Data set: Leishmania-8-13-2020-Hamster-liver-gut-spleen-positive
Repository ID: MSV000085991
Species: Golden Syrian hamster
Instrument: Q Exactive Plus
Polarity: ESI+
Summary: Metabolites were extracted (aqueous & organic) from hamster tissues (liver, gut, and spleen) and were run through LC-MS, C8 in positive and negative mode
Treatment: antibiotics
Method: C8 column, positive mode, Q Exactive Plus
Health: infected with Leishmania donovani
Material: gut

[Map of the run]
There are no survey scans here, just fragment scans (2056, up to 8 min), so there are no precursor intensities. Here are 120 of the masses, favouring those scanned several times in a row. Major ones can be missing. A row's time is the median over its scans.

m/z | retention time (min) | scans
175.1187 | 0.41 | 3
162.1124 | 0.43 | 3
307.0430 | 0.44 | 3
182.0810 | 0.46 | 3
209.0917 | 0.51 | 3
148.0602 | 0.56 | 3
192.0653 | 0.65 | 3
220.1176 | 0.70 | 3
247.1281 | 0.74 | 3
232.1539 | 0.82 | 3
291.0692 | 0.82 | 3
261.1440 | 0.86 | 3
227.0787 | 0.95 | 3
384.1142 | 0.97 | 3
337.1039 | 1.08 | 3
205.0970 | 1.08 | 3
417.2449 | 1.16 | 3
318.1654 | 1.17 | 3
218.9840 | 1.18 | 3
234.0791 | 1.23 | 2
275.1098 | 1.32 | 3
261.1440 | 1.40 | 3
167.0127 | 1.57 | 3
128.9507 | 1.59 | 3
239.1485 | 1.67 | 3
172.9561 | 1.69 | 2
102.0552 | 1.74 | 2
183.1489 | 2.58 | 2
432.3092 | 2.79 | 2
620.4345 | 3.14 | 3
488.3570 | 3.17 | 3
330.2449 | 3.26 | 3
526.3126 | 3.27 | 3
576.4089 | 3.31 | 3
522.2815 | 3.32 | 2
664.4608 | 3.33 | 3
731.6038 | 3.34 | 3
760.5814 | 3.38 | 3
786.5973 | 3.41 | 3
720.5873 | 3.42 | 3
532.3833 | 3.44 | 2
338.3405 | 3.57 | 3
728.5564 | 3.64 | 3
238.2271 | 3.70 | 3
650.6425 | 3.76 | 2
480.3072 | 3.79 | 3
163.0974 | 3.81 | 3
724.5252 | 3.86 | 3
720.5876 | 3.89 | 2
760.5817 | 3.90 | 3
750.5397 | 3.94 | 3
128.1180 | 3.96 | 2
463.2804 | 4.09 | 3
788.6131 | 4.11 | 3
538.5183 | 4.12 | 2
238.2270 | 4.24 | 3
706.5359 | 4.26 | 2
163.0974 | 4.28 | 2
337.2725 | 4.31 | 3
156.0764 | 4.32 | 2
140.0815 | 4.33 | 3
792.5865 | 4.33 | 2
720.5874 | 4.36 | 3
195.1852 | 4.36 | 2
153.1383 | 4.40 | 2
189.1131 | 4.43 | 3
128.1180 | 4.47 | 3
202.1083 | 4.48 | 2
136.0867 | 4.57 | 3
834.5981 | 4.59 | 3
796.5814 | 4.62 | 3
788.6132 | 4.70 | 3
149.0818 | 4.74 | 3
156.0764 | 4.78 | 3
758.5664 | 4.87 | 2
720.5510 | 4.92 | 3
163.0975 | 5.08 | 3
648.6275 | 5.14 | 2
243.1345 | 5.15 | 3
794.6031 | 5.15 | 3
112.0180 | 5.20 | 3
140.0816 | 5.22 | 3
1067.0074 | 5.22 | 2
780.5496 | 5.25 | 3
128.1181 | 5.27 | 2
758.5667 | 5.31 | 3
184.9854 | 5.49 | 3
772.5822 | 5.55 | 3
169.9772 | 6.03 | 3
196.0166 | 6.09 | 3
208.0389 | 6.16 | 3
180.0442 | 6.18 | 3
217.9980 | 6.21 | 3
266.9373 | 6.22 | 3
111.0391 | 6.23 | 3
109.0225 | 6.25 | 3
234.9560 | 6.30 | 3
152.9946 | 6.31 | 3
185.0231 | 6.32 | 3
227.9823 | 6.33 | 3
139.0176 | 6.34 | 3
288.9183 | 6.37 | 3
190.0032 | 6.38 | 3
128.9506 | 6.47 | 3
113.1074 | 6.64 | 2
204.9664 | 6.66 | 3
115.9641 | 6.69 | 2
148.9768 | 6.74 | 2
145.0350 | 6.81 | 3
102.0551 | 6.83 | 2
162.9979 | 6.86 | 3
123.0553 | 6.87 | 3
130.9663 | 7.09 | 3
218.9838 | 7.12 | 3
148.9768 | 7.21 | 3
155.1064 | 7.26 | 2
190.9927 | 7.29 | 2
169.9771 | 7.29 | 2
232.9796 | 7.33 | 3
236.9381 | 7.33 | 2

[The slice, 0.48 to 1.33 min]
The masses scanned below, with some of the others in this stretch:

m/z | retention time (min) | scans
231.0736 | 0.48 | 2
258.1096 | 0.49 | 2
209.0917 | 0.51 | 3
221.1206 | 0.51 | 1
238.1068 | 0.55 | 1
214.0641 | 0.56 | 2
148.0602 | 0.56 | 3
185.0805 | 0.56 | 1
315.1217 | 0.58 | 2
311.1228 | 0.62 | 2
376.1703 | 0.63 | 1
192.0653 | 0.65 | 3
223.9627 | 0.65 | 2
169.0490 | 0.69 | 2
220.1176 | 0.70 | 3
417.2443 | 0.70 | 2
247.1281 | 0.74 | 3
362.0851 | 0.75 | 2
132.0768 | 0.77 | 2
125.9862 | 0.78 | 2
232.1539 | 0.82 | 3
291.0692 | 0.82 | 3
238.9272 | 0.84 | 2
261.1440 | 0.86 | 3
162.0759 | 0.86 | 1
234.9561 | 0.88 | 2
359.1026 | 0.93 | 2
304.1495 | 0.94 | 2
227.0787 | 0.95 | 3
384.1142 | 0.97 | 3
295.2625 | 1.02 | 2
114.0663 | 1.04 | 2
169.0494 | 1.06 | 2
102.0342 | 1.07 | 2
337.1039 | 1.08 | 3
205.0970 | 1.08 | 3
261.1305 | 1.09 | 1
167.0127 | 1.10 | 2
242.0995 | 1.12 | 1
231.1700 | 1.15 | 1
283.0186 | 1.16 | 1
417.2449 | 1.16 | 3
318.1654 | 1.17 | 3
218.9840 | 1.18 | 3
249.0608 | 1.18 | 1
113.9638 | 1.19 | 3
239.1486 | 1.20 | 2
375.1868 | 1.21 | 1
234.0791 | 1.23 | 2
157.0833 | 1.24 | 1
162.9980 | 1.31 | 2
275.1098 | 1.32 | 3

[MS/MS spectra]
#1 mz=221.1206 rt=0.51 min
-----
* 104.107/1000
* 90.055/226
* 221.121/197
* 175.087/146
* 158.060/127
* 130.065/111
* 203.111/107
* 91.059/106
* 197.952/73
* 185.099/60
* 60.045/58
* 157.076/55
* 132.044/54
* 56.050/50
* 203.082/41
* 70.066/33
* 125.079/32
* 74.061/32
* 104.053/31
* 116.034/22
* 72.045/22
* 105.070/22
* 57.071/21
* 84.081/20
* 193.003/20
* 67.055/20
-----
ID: Likely pantothenic acid, CC(C)(CO)C(O)C(=O)NCCC(=O)O (C9H17NO5, [M+H]+). What was isolated is the M+1 isotope of that ion.

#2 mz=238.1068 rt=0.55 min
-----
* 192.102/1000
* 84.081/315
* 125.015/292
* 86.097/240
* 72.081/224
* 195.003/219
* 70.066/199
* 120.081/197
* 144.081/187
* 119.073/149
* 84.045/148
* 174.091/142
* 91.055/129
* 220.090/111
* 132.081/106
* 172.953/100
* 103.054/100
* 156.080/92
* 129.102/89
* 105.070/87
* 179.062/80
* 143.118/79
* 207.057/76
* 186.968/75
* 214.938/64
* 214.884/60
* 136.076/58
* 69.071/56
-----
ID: Ion C12H16NO4+, likely [M+H]+ of C12H15NO4; structure open.
Fragment ions:
- 192.102 C11H14NO2+
- 174.091 C11H12NO+
- 156.080 C11H10N+
- 144.081 C10H10N+
- 136.076 C8H10NO+
- 132.081 C9H10N+
- 120.081 C8H10N+
- 119.073 C8H9N+•
- 105.070 C8H9+
- 103.054 C8H7+
- 91.055 C7H7+
- 86.097 C5H12N+
- 84.081 C5H10N+
- 84.045 C4H6NO+
- 72.081 C4H10N+
- 70.066 C4H8N+
- 69.071 C5H9+
Candidates for C12H15NO4 [M+H]+, with the chance of each:
- O=CC(CO)NC(Cc1ccccc1)C(=O)O (in silico): 0.12
- none of these: 0.88

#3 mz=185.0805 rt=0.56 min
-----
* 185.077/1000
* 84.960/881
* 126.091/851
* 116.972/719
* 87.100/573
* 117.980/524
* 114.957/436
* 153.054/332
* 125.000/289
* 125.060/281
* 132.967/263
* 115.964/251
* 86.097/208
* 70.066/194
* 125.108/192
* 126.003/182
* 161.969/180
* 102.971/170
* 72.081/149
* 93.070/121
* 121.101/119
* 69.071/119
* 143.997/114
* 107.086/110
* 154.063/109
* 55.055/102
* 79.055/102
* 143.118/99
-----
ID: Neutral losses: CH4O to 153.054, C2H4O2 to 125.060. Small ions: 107.086 C8H11+, 93.070 C7H9+, 79.055 C6H7+, 69.071 C5H9+, 55.055 C4H7+. No confident formula. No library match.

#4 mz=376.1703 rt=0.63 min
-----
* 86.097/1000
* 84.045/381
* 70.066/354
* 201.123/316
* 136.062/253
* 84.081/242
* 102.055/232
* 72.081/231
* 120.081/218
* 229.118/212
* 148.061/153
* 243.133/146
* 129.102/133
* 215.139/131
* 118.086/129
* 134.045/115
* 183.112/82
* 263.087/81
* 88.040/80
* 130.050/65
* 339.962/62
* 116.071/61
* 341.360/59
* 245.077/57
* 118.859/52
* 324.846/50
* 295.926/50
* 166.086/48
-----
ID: [M+H]+ of C15H25N3O8; a weak lead is Ile-Glu-Asp, CCC(C)C(N)C(=O)NC(CCC(=O)O)C(=O)NC(CC(=O)O)C(=O)O or something close to it. Likely class: Polypeptides.
Fragment ions:
- 263.087 C9H15N2O7+
- 245.077 C9H13N2O6+
- 229.118 C10H17N2O4+
- 215.139 C10H19N2O3+
- 201.123 C9H17N2O3+
- 183.112 C9H15N2O2+
- 166.086 C9H12NO2+
- 148.061 C5H10NO4+
- 136.062 C4H10NO4+
- 134.045 C4H8NO4+
- 130.050 C5H8NO3+
- 129.102 C6H13N2O+
- 120.081 C8H10N+
- 118.086 C5H12NO2+
- 116.071 C5H10NO2+
- 102.055 C4H8NO2+
- 88.040 C3H6NO2+
- 86.097 C5H12N+
- 84.081 C5H10N+
- 84.045 C4H6NO+
- 72.081 C4H10N+
- 70.066 C4H8N+
Candidates for C15H25N3O8 [M+H]+, with the chance of each:
- Ile-Glu-Asp, CCC(C)C(N)C(=O)NC(CCC(=O)O)C(=O)NC(CC(=O)O)C(=O)O: 0.33
- Leu-Glu-Asp, CC(C)CC(N)C(=O)NC(CCC(=O)O)C(=O)NC(CC(=O)O)C(=O)O: 0.05
- none of these: 0.62

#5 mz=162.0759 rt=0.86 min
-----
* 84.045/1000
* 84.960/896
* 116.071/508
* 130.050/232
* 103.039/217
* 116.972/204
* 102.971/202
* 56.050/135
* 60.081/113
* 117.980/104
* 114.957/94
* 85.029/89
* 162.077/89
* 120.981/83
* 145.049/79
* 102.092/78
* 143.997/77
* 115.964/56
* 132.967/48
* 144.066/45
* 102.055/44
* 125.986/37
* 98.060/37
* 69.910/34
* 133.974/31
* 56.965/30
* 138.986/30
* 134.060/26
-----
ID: Ion C6H12NO4+, likely [M+H]+ of C6H11NO4; structure open. Likely class: Carboxylic acids and derivatives.
Fragment ions:
- 162.077 precursor
- 145.049 C6H9O4+
- 144.066 C6H10NO3+
- 130.050 C5H8NO3+
- 116.071 C5H10NO2+
- 103.039 C4H7O3+
- 102.055 C4H8NO2+
- 85.029 C4H5O2+
- 84.045 C4H6NO+
- 60.081 C3H10N+
- 56.050 C3H6N+
Candidates for C6H11NO4 [M+H]+, with the chance of each:
- Glutamic acid gamma methyl ester, COC(=O)CCC(N)C(=O)O: 0.15
- methyl glutamate, COC(=O)C(N)CCC(=O)O: 0.03
- none of these: 0.82

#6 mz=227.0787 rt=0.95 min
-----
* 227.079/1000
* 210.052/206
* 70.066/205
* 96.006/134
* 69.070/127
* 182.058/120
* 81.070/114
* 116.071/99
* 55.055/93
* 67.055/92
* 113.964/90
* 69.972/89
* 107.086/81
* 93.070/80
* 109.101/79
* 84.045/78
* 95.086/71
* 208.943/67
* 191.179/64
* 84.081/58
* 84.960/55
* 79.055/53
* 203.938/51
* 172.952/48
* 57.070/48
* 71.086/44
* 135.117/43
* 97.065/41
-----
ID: Ion C11H12N2NaO2+, likely [M+Na]+ of C11H12N2O2; structure open.
Fragment ions:
- 227.079 precursor
- 210.052 C11H9NNaO2+
- 182.058 C10H9NNaO+
- 116.071 C5H10NO2+
- 107.086 C8H11+
- 97.065 C6H9O+
- 96.006 C2H3NNaO2+
- 95.086 C7H11+
- 93.070 C7H9+
- 84.081 C5H10N+
- 84.045 C4H6NO+
- 81.070 C6H9+
- 79.055 C6H7+
- 70.066 C4H8N+
- 69.070 C5H9+
- 67.055 C5H7+
- 57.070 C4H9+
- 55.055 C4H7+
Candidates for C11H12N2O2 [M+Na]+, with the chance of each:
- Tryptophan, NC(Cc1c[nH]c2ccccc12)C(=O)O: 0.20
- Isotryptophan, NC(Cc1cc2ccccc2[nH]1)C(=O)O: 0.03
- none of these: 0.77

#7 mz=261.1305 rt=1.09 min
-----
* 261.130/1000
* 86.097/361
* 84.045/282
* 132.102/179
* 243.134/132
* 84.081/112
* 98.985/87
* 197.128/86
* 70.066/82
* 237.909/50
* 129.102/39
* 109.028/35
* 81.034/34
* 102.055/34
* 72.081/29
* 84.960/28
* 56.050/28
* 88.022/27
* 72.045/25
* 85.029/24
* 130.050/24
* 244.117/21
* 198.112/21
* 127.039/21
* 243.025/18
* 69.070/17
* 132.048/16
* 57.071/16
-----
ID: Small ions: 102.055 C4H8NO2+, 81.034 C5H5O+, 56.050 C3H6N+. No confident formula. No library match.

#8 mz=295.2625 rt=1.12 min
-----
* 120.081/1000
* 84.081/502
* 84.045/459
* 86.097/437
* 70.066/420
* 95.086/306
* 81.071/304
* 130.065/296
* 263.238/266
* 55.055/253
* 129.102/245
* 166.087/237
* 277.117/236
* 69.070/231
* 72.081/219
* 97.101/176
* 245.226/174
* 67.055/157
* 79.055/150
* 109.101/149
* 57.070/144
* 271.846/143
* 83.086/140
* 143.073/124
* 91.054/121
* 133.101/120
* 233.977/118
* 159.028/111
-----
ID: Neutral losses: CH4O to 263.238. Small ions: 109.101 C8H13+, 97.101 C7H13+, 95.086 C7H11+, 91.054 C7H7+, 86.097 C5H12N+, 84.081 C5H10N+, 84.045 C4H6NO+, 83.086 C6H11+, 81.071 C6H9+, 79.055 C6H7+, 72.081 C4H10N+, 70.066 C4H8N+, 69.070 C5H9+, 67.055 C5H7+, 57.070 C4H9+, 55.055 C4H7+. Commonly read as 86.097 (leucine or isoleucine immonium), 84.081 (lysine or pipecolate immonium), 84.045 (glutamate or glutamine fragment), though other structures fit. No confident formula. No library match.

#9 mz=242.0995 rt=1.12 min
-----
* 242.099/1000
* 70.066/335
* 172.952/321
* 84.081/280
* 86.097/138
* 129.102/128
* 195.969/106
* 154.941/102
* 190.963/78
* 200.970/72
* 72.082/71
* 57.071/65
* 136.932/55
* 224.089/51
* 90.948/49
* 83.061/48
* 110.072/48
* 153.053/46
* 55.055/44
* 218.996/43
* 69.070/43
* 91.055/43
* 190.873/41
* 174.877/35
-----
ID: Composition C9H17NNaO5+; not identified further. A better scan would help confirm this.

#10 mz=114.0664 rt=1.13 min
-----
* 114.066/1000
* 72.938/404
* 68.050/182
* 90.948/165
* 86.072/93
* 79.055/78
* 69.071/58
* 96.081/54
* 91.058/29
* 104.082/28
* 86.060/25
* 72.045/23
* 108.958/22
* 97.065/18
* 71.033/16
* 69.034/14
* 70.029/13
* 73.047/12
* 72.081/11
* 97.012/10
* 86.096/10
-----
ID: Best ion formula, uncertain: C4H8N3O+.

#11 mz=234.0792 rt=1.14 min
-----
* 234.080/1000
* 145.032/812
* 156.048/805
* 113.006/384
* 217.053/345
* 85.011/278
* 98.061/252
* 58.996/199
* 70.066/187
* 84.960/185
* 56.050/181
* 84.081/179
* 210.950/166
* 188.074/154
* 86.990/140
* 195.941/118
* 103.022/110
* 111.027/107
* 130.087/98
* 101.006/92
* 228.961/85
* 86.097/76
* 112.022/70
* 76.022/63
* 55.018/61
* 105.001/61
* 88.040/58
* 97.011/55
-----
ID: Composition C9H16NO4S+; not identified further. Likely class: Carboxylic acids and derivatives.
Fragment ions:
- 234.080 precursor
- 217.053 C9H13O4S+
- 188.074 C8H14NO2S+
- 156.048 C7H10NOS+
- 145.032 C6H9O2S+
- 130.087 C6H12NO2+
- 113.006 C5H5OS+
- 112.022 C5H6NS+
- 111.027 C6H7S+
- 105.001 C3H5O2S+
- 103.022 C4H7OS+
- 101.006 C4H5OS+
- 98.061 C5H8NO+
- 97.011 C5H5S+
- 88.040 C3H6NO2+
- 86.990 C3H3OS+
- 86.097 C5H12N+
- 85.011 C4H5S+
- 84.081 C5H10N+
- 76.022 C2H6NS+
- 70.066 C4H8N+
- 58.996 C2H3S+
- 56.050 C3H6N+
- 55.018 C3H3O+

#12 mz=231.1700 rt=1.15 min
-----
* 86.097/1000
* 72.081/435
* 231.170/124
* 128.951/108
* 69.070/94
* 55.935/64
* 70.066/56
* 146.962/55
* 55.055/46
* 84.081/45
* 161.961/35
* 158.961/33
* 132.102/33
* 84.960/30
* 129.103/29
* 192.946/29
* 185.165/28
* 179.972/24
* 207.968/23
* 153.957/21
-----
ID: [M+H]+ of C11H22N2O3; a weak lead is ValylIsoleucine, CCC(C)C(NC(=O)C(N)C(C)C)C(=O)O or something close to it. Likely class: Carboxylic acids and derivatives.
Fragment ions:
- 231.170 precursor
- 86.097 C5H12N+
- 84.081 C5H10N+
- 72.081 C4H10N+
- 70.066 C4H8N+
- 69.070 C5H9+
- 55.055 C4H7+
Candidates for C11H22N2O3 [M+H]+, with the chance of each:
- ValylIsoleucine, CCC(C)C(NC(=O)C(N)C(C)C)C(=O)O: 0.10
- Valylleucine, CC(C)CC(NC(=O)C(N)C(C)C)C(=O)O: 0.08
- none of these: 0.82

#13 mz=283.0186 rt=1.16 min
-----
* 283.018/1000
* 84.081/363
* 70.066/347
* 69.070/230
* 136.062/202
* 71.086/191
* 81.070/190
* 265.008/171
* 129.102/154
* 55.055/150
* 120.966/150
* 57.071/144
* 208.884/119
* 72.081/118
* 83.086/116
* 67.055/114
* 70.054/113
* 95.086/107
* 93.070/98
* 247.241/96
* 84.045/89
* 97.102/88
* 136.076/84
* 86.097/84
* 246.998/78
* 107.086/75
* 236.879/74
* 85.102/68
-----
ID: Neutral losses: H2O to 265.008, C6H10O5 to 120.966. Small ions: 81.070 C6H9+, 72.081 C4H10N+, 71.086 C5H11+, 70.066 C4H8N+, 69.070 C5H9+, 67.055 C5H7+, 57.071 C4H9+, 55.055 C4H7+. Commonly read as 70.066 (proline immonium), though other structures fit. Tentative formulas, best first: C10H12BrN4O+, score 0.40. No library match.

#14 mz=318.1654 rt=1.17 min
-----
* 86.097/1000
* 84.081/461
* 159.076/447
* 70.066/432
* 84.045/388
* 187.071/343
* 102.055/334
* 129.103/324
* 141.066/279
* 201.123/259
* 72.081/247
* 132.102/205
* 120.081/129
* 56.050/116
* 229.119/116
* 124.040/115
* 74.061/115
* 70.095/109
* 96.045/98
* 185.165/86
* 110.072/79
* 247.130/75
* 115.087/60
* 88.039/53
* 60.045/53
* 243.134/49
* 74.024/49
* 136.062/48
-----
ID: Ion C13H24N3O6+, likely [M+H]+ of C13H23N3O6; structure open.
Fragment ions:
- 247.130 C10H19N2O5+
- 243.134 C11H19N2O4+
- 229.119 C10H17N2O4+
- 201.123 C9H17N2O3+
- 187.071 C7H11N2O4+
- 185.165 C10H21N2O+
- 159.076 C6H11N2O3+
- 141.066 C6H9N2O2+
- 136.062 C4H10NO4+
- 132.102 C6H14NO2+
- 129.103 C6H13N2O+
- 124.040 C6H6NO2+
- 120.081 C8H10N+
- 115.087 C5H11N2O+
- 110.072 C5H8N3+
- 102.055 C4H8NO2+
- 96.045 C5H6NO+
- 88.039 C3H6NO2+
- 86.097 C5H12N+
- 84.081 C5H10N+
- 84.045 C4H6NO+
- 74.061 C3H8NO+
- 74.024 C2H4NO2+
- 72.081 C4H10N+
- 70.066 C4H8N+
- 60.045 C2H6NO+
- 56.050 C3H6N+
Candidates for C13H23N3O6 [M+H]+, with the chance of each:
- Gly-Glu-Leu, CC(C)CC(NC(=O)C(CCC(=O)O)NC(=O)CN)C(=O)O: 0.16
- Leu-Glu-Gly, CC(C)CC(N)C(=O)NC(CCC(=O)O)C(=O)NCC(=O)O: 0.08
- Ala-Asp-Ile, CCC(C)C(NC(=O)C(CC(=O)O)NC(=O)C(C)N)C(=O)O: 0.07
- Glu-Gly-Ile, CCC(C)C(NC(=O)CNC(=O)C(N)CCC(=O)O)C(=O)O: 0.07
- Gly-Glu-Ile, CCC(C)C(NC(=O)C(CCC(=O)O)NC(=O)CN)C(=O)O: 0.06
- none of these: 0.56

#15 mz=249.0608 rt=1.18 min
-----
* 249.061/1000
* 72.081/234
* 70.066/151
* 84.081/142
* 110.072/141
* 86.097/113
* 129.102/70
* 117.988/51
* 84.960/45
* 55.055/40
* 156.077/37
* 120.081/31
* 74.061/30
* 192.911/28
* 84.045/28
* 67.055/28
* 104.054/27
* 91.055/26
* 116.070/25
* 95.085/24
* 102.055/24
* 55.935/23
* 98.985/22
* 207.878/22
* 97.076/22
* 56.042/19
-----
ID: Small ions: 156.077 C6H10N3O2+, 102.055 C4H8NO2+, 97.076 C5H9N2+, 84.045 C4H6NO+, 74.061 C3H8NO+, 70.066 C4H8N+, 55.055 C4H7+. Commonly read as 70.066 (proline immonium), though other structures fit. No confident formula. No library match.

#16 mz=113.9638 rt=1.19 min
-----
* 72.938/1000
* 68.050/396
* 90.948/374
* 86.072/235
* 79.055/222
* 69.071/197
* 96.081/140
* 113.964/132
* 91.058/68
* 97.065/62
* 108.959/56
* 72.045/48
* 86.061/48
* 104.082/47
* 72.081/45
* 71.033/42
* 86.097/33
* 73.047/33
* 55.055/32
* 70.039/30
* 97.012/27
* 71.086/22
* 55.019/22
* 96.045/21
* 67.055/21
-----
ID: Probably not a sample metabolite as such: iron adduct ion, FeC2H4NO+.

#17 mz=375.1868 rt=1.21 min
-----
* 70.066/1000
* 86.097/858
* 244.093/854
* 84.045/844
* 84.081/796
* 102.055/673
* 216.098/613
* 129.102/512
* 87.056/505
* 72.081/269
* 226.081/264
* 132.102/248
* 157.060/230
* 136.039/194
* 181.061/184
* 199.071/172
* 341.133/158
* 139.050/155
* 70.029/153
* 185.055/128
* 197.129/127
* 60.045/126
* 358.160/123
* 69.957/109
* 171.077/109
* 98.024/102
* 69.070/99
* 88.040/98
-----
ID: [M+H]+ of C15H26N4O7; a weak lead is Asn-Glu-Ile, CCC(C)C(NC(=O)C(CCC(=O)O)NC(=O)C(N)CC(N)=O)C(=O)O or something close to it. Likely class: Polypeptides.
Fragment ions:
- 358.160 C15H24N3O7+
- 244.093 C9H14N3O5+
- 216.098 C8H14N3O4+
- 199.071 C8H11N2O4+
- 197.129 C10H17N2O2+
- 185.055 C7H9N2O4+
- 181.061 C8H9N2O3+
- 171.077 C7H11N2O3+
- 157.060 C6H9N2O3+
- 139.050 C6H7N2O2+
- 136.039 C7H6NO2+
- 132.102 C6H14NO2+
- 129.102 C6H13N2O+
- 102.055 C4H8NO2+
- 98.024 C4H4NO2+
- 88.040 C3H6NO2+
- 87.056 C3H7N2O+
- 86.097 C5H12N+
- 84.081 C5H10N+
- 84.045 C4H6NO+
- 72.081 C4H10N+
- 70.066 C4H8N+
- 70.029 C3H4NO+
- 69.070 C5H9+
- 60.045 C2H6NO+
Candidates for C15H26N4O7 [M+H]+, with the chance of each:
- Asn-Glu-Ile, CCC(C)C(NC(=O)C(CCC(=O)O)NC(=O)C(N)CC(N)=O)C(=O)O: 0.34
- Asn-Glu-Leu, CC(C)CC(NC(=O)C(CCC(=O)O)NC(=O)C(N)CC(N)=O)C(=O)O: 0.03
- none of these: 0.63

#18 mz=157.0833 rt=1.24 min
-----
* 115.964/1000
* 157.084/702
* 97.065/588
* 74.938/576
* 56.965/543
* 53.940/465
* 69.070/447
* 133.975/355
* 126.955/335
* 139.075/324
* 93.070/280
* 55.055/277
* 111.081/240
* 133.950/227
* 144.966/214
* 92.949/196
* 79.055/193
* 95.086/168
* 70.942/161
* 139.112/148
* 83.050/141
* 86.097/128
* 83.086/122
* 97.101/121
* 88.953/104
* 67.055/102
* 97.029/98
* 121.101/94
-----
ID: Small ions: 97.029 C5H5O2+, 83.050 C5H7O+. No confident formula. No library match.

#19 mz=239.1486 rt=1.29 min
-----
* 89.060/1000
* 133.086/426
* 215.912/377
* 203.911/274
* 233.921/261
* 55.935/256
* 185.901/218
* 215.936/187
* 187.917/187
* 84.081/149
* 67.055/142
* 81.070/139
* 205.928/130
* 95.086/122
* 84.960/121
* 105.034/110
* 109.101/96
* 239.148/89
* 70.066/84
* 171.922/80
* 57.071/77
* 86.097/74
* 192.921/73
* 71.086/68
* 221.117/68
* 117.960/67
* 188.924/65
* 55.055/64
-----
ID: Small ions: 109.101 C8H13+, 95.086 C7H11+, 89.060 C4H9O2+, 86.097 C5H12N+, 84.081 C5H10N+, 81.070 C6H9+, 71.086 C5H11+, 70.066 C4H8N+, 67.055 C5H7+, 57.071 C4H9+, 55.055 C4H7+. Commonly read as 89.060 (polyethylene glycol unit), though other structures fit. No confident formula. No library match.

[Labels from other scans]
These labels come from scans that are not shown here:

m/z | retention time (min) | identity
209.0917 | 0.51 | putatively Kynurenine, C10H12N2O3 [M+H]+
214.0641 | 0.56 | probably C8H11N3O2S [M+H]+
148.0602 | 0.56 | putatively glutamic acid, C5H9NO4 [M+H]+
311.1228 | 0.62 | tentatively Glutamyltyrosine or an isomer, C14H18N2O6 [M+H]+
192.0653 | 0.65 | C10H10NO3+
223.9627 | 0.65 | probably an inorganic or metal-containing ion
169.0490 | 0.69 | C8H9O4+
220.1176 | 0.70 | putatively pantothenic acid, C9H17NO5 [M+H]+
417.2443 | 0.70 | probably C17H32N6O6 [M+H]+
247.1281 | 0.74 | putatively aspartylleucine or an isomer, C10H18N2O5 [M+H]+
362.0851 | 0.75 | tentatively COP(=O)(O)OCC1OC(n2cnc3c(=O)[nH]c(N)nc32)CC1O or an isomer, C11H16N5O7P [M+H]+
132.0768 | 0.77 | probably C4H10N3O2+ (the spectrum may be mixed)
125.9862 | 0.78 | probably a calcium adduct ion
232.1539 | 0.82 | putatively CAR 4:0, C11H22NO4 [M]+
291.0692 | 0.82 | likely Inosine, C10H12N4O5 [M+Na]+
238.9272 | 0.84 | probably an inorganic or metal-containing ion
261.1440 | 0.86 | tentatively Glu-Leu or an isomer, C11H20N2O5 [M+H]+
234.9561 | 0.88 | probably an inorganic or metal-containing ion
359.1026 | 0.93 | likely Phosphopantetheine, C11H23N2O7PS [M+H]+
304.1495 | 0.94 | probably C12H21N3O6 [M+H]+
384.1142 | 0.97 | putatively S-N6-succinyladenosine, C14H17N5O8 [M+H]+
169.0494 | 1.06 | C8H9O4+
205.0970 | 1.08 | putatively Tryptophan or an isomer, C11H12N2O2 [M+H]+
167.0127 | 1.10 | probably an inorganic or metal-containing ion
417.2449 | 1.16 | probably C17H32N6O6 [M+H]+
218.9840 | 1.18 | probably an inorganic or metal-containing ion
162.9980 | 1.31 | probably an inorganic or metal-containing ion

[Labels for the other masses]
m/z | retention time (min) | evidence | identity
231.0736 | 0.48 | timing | probably [M+Na]+ of the molecule that gives 209.0917 (putatively Kynurenine)
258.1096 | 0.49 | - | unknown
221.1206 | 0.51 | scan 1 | perhaps an isotope peak of C9H18NO5+
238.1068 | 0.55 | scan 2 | probably C12H15NO4 [M+H]+
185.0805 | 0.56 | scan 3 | unknown
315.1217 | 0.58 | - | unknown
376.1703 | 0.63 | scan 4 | tentatively Ile-Glu-Asp or an isomer, C15H25N3O8 [M+H]+
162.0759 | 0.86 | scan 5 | probably C6H11NO4 [M+H]+
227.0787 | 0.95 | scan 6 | probably C11H12N2O2 [M+Na]+
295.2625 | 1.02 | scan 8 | unknown
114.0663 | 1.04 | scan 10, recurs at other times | tentatively C4H8N3O+ (perhaps background, or a peak's tail)
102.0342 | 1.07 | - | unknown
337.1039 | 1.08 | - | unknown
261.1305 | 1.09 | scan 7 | unknown
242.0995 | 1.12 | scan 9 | probably C9H17NNaO5+
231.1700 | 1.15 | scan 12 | tentatively ValylIsoleucine or an isomer, C11H22N2O3 [M+H]+
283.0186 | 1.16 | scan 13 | unknown
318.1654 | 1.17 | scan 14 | probably C13H23N3O6 [M+H]+
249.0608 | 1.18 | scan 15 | unknown
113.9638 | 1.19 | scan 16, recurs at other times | probably an iron adduct ion (perhaps background, or a peak's tail)
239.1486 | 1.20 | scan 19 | unknown
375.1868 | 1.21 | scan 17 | tentatively Asn-Glu-Ile or an isomer, C15H26N4O7 [M+H]+
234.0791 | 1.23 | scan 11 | C9H16NO4S+
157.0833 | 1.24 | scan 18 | unknown
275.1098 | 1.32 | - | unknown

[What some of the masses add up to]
- At 0.51 min, 2 masses probably come from one molecule, putatively Kynurenine (C10H12N2O3): 209.0917 [M+H]+ and 231.0736 [M+Na]+.